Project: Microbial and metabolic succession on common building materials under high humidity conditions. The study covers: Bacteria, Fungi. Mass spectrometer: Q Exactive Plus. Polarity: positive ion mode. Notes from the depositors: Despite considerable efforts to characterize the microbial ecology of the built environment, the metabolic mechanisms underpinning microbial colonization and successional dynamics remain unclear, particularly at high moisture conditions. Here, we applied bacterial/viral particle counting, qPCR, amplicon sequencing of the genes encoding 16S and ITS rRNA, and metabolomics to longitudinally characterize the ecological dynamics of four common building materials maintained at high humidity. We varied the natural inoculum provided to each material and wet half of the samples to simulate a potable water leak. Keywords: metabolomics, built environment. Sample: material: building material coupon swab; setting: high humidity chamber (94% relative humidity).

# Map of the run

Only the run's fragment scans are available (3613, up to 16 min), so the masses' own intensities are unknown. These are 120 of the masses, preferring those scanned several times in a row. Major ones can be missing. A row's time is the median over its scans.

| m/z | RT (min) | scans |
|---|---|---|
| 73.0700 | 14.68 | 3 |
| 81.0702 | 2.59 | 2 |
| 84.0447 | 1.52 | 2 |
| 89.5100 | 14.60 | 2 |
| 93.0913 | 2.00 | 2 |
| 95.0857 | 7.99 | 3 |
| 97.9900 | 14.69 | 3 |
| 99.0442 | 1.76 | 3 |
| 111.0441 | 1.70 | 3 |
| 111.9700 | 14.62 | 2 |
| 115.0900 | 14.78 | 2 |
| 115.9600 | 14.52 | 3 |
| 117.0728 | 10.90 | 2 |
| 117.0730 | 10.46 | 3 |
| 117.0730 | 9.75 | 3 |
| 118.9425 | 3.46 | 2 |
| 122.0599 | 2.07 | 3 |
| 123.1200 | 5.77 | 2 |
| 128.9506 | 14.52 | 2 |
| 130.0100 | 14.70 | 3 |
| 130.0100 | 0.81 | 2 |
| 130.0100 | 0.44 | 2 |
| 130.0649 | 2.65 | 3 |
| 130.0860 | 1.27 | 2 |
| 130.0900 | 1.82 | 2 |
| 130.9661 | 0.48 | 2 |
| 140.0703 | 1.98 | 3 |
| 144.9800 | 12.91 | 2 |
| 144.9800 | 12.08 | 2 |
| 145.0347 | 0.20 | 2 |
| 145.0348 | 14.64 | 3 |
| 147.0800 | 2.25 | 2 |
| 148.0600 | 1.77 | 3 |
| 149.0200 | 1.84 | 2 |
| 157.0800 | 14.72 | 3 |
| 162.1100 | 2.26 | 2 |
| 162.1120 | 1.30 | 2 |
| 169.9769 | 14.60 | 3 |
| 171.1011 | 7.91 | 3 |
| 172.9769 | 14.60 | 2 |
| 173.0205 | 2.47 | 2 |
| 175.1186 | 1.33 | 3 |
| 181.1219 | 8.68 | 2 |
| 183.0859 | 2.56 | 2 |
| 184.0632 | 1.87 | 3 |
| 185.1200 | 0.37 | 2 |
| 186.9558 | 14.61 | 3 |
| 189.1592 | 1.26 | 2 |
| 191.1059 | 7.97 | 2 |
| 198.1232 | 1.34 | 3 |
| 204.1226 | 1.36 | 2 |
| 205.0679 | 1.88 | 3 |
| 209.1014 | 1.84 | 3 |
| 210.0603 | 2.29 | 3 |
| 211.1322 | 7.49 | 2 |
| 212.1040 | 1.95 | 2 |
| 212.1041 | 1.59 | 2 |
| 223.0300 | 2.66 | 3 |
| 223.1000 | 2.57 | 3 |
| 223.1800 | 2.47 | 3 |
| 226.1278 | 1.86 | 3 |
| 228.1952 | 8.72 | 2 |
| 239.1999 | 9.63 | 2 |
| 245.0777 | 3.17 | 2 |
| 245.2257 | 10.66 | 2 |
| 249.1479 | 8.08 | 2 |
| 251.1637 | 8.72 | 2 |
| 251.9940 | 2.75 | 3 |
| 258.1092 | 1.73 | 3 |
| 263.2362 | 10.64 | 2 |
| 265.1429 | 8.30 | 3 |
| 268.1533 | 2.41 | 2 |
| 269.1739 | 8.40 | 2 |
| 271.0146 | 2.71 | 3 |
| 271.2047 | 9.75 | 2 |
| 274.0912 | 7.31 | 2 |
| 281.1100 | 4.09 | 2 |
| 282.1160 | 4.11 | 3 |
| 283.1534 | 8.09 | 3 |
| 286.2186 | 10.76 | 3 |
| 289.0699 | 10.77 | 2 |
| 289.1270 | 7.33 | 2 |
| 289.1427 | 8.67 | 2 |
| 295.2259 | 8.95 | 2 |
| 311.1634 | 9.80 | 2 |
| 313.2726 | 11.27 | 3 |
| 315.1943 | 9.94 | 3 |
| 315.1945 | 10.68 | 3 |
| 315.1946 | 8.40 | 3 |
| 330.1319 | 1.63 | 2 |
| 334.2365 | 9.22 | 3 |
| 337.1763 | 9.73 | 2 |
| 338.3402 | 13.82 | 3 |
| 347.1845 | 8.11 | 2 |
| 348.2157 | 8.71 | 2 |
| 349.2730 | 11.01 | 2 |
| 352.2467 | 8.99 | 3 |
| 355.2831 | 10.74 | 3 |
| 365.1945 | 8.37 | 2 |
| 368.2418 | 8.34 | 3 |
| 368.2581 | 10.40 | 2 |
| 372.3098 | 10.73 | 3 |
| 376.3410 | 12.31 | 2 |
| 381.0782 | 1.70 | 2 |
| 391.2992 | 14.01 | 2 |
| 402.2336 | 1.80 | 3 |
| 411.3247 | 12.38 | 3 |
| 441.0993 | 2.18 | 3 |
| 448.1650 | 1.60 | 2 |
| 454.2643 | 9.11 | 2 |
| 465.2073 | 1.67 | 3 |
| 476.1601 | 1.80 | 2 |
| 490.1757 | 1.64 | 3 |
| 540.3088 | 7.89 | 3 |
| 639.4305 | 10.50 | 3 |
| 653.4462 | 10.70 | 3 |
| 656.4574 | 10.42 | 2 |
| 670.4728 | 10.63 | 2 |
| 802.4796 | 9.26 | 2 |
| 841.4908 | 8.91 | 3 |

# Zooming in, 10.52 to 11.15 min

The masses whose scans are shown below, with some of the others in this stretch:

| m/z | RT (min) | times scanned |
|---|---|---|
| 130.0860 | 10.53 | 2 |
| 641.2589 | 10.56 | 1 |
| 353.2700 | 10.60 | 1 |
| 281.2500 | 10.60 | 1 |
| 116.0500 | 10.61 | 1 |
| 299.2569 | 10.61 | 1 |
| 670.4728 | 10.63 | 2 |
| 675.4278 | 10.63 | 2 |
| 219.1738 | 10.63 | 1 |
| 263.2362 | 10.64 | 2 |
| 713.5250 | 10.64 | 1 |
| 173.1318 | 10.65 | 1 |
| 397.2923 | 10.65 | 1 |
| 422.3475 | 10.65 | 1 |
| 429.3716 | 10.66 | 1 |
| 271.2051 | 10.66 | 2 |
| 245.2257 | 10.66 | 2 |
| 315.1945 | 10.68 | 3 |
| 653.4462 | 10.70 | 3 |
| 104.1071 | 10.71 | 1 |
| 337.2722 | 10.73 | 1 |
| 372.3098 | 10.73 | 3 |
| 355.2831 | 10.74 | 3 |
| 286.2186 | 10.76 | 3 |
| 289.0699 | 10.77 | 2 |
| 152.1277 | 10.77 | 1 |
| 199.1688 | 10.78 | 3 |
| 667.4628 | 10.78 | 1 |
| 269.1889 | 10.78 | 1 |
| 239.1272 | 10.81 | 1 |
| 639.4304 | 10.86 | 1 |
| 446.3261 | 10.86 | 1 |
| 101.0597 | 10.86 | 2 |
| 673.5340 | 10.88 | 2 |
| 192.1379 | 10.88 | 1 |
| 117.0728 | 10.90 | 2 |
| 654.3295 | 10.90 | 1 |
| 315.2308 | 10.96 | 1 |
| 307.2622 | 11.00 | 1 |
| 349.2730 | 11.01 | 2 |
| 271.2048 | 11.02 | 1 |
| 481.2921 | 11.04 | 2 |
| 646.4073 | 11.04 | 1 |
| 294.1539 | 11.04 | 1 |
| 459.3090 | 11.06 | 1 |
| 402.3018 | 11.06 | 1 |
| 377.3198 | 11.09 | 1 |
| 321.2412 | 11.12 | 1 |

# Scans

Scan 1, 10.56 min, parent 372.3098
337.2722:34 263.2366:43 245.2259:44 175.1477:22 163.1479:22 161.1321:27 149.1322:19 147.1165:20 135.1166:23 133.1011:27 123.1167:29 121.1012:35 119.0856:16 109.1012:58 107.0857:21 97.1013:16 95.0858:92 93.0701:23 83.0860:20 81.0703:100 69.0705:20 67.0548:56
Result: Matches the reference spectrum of MG 18:2: C21H38O4, ion [M+NH4]+.

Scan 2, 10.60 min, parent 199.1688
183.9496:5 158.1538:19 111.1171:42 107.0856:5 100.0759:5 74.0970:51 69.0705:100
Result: Likely formula C12H22O2 ([M+H]+, ion C12H23O2+).

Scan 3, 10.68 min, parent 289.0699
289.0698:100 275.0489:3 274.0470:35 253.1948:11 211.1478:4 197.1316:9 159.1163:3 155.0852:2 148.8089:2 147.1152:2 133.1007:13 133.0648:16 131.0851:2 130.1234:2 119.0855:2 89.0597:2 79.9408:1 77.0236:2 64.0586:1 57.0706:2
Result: Likely formula C15H12O6 ([M+H]+, ion C15H13O6+). Class: Benzopyrans.

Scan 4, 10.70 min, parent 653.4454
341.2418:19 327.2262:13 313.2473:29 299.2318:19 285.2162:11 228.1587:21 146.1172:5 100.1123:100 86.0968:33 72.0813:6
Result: [M+H]+ of C34H60N4O8; a weak lead is Sporidesmolide II, CCC(C)C1N=C(O)C(C(C)C)OC(=O)C(CC(C)C)N(C)C(=O)C(C(C)C)N=C(O)C(C(C)C)OC(=O)C(CC(C)C)N=C1O or something close to it.

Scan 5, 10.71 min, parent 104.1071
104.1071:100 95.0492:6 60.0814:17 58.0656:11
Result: Mass differences fit C2H6O to 58.0656. [M]+ of C5H14NO; a weak lead is Choline, C[N+](C)(C)CCO or something close to it.
Chance of each structure for C5H14NO [M]+:
  0.50 Choline, C[N+](C)(C)CCO
  0.50 not listed

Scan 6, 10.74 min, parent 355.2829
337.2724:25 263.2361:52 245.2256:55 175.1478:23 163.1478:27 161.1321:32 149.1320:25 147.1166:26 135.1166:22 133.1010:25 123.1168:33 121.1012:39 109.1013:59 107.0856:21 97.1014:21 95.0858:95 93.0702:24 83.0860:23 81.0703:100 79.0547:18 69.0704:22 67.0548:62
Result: Elutes with scan 1, and together they fit one molecule, C21H38O4, as [M+NH4]+ there and [M+H]+ here. So this ion is probably C21H39O4+.

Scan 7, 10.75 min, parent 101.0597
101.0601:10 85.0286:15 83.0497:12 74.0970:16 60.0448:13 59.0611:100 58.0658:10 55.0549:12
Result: Mass differences fit H2O to 83.0497, CH2O2 to 55.0549. The ion is C5H9O2+. Much of the strong signal is not assigned to this ion.

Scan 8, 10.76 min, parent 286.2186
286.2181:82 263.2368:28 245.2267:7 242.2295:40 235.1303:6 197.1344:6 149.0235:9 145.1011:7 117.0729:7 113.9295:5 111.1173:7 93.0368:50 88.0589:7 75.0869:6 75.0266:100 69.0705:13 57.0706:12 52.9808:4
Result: Mass differences fit CO2 to 242.2295. Low-mass fragments fit 111.1173 C8H15+, 69.0705 C5H9+, 57.0706 C4H9+.

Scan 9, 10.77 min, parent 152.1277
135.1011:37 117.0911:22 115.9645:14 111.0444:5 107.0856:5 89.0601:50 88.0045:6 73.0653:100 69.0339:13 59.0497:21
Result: Mass differences fit NH3 to 135.1011, H2O + NH3 to 117.0911. Likely 2-(2-Ethoxyethoxy)ethanol, CCOCCOCCO (C6H14O3, [M+NH4]+).
Chance of each structure for C6H14O3 [M+NH4]+:
  0.78 2-(2-Ethoxyethoxy)ethanol, CCOCCOCCO
  0.22 not listed

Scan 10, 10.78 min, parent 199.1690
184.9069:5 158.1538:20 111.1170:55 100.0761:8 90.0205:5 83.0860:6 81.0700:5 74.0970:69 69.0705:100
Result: Likely formula C12H22O2 ([M+H]+, ion C12H23O2+).

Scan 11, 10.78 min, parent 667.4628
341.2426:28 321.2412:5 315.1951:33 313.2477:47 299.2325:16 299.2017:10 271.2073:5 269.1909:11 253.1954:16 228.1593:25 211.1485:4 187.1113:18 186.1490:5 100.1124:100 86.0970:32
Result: [M+H]+ of C35H62N4O8; a weak lead is Sporidesmolide V, CCC(C)C1N=C(O)C(C(C)C)OC(=O)C(CC(C)C)N(C)C(=O)C(C(C)C)N=C(O)C(CC(C)C)OC(=O)C(CC(C)C)N=C1O or something close to it.
Chance of each structure for C35H62N4O8 [M+H]+:
  0.13 Sporidesmolide V, CCC(C)C1N=C(O)C(C(C)C)OC(=O)C(CC(C)C)N(C)C(=O)C(C(C)C)N=C(O)C(CC(C)C)OC(=O)C(CC(C)C)N=C1O
  0.87 not listed

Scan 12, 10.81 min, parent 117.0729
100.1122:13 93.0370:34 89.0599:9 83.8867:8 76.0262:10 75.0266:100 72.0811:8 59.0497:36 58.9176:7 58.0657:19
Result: Mass differences fit C3H6 to 75.0266.

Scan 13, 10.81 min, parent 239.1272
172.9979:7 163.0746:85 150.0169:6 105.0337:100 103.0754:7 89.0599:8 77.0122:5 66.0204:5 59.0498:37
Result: Likely formula C13H18O4 ([M+H]+, ion C13H19O4+).
Chance of each structure for C13H18O4 [M+H]+:
  0.14 2-[2-(2-methoxyethoxy)ethoxy]-1-phenylethanone, COCCOCCOCC(=O)c1ccccc1
  0.09 1-(2-hydroxypropoxy)propan-2-yl benzoate, CC(O)COCC(C)OC(=O)c1ccccc1
  0.77 not listed

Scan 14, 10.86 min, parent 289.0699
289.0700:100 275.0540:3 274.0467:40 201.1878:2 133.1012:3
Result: Likely formula C15H12O6 ([M+H]+, ion C15H13O6+).

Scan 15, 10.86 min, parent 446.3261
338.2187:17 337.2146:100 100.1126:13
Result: Tentative composition C27H44NO4+. Much of the strong signal is not assigned to this ion.

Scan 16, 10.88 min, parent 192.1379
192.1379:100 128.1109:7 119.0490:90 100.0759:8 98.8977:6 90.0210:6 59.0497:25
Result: The ion is C12H18NO+.

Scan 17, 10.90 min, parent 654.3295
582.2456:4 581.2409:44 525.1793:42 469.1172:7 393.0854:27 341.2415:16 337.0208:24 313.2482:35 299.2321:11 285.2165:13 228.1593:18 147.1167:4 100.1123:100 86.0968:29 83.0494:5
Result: Tentative composition C33H54NO8P2+. This scan alone may not settle the call.

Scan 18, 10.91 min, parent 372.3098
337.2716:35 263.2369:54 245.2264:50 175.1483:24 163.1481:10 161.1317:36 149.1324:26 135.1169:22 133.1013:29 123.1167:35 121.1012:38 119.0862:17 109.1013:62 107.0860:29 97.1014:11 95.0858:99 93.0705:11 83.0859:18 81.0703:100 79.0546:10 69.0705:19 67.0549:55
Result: C21H38O4, [M+NH4]+: MG 18:2 or an isomer (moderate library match).

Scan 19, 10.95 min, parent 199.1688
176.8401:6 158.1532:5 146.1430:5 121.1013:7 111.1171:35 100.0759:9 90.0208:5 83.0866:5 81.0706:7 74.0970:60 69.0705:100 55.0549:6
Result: Likely formula C12H22O2 ([M+H]+, ion C12H23O2+).

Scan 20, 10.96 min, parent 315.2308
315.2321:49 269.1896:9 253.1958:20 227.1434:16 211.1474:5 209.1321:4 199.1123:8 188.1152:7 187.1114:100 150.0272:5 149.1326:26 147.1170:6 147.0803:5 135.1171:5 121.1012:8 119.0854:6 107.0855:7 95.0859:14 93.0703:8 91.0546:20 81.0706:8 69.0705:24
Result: The ion is C21H31O2+.

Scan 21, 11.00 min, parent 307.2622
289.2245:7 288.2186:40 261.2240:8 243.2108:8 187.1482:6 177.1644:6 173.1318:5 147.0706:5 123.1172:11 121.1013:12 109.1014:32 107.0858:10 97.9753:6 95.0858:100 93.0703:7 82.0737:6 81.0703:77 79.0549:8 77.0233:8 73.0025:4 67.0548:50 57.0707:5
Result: The ion is C20H35O2+.

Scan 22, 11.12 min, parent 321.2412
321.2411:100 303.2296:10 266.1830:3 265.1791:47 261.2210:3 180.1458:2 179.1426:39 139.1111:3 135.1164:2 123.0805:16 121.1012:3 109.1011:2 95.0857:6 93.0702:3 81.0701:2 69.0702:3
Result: The ion is C20H33O3+.

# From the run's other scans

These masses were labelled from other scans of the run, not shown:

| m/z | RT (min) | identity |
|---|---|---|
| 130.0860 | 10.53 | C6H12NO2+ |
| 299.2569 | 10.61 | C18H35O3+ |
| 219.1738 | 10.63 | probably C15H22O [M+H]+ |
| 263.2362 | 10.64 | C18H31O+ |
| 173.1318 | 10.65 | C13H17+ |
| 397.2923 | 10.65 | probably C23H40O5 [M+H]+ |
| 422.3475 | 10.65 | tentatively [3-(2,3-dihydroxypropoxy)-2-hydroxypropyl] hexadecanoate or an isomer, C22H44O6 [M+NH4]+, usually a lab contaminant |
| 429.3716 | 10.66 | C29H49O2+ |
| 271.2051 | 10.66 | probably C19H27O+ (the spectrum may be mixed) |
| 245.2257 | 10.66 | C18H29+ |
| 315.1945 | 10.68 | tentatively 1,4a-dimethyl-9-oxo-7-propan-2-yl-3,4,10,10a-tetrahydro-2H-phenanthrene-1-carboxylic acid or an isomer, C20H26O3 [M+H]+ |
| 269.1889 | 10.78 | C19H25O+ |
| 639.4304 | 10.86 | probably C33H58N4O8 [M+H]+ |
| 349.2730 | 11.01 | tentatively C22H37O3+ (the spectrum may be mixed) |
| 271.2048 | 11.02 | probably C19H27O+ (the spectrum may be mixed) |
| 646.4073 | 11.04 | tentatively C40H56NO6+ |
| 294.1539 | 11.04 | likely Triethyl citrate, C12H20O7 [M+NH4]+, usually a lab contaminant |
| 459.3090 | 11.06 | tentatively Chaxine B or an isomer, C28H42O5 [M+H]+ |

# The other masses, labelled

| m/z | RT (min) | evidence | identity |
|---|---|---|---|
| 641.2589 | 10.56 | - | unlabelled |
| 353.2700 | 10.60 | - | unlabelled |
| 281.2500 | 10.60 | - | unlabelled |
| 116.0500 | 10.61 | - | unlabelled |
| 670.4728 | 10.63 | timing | probably [M+NH4]+ of the molecule that gives 653.4462 (tentatively Sporidesmolide II or an isomer) |
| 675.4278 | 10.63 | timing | probably [M+Na]+ of the molecule that gives 653.4462 (tentatively Sporidesmolide II or an isomer) |
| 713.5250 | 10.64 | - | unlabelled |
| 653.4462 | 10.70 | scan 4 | tentatively Sporidesmolide II or an isomer, C34H60N4O8 [M+H]+ |
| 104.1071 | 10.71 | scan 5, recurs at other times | tentatively Choline or an isomer, C5H14NO [M]+ (perhaps background, or a peak's tail) |
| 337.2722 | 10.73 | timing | probably [M+H-H2O]+ of the molecule that gives 372.3098 (putatively MG 18:2) |
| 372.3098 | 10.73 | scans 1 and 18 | putatively MG 18:2, C21H38O4 [M+NH4]+ |
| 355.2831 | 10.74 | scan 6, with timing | probably [M+H]+ of the molecule that gives 372.3098 (putatively MG 18:2) |
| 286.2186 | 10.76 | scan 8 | unlabelled |
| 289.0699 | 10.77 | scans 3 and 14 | probably C15H12O6 [M+H]+ |
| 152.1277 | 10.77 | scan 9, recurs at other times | likely 2-(2-Ethoxyethoxy)ethanol, C6H14O3 [M+NH4]+, usually a lab contaminant (perhaps background, or a peak's tail) |
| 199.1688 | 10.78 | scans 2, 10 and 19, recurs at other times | probably C12H22O2 [M+H]+ (perhaps background, or a peak's tail) |
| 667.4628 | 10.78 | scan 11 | tentatively Sporidesmolide V or an isomer, C35H62N4O8 [M+H]+ |
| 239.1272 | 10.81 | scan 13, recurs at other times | probably C13H18O4 [M+H]+ (perhaps background, or a peak's tail) |
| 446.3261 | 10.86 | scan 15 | tentatively C27H44NO4+ (the spectrum may be mixed) |
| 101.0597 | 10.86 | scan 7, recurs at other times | probably C5H9O2+ (the spectrum may be mixed) (perhaps background, or a peak's tail) |
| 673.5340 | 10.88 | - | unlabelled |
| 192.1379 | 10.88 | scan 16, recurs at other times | C12H18NO+ (perhaps background, or a peak's tail) |
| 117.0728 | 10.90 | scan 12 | unlabelled |
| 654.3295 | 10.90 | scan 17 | tentatively C33H54NO8P2+ |
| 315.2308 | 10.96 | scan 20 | C21H31O2+ |
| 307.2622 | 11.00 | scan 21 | C20H35O2+ |
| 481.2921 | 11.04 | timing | probably [M+Na]+ of the molecule that gives 459.3090 (tentatively Chaxine B or an isomer) |
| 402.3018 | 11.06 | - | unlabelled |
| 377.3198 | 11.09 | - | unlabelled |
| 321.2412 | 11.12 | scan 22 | C20H33O3+ |

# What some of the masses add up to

- At 10.70 min, 3 masses probably come from one molecule, tentatively Sporidesmolide II or an isomer (C34H60N4O8): 653.4462 [M+H]+, 675.4278 [M+Na]+ and 670.4728 [M+NH4]+.
- At 10.73 min, 3 masses probably come from one molecule, putatively MG 18:2 (C21H38O4): 372.3098 [M+NH4]+, 355.2831 [M+H]+ and 337.2722 [M+H-H2O]+.
- At 11.06 min, 2 masses probably come from one molecule, tentatively Chaxine B or an isomer (C28H42O5): 459.3090 [M+H]+ and 481.2921 [M+Na]+.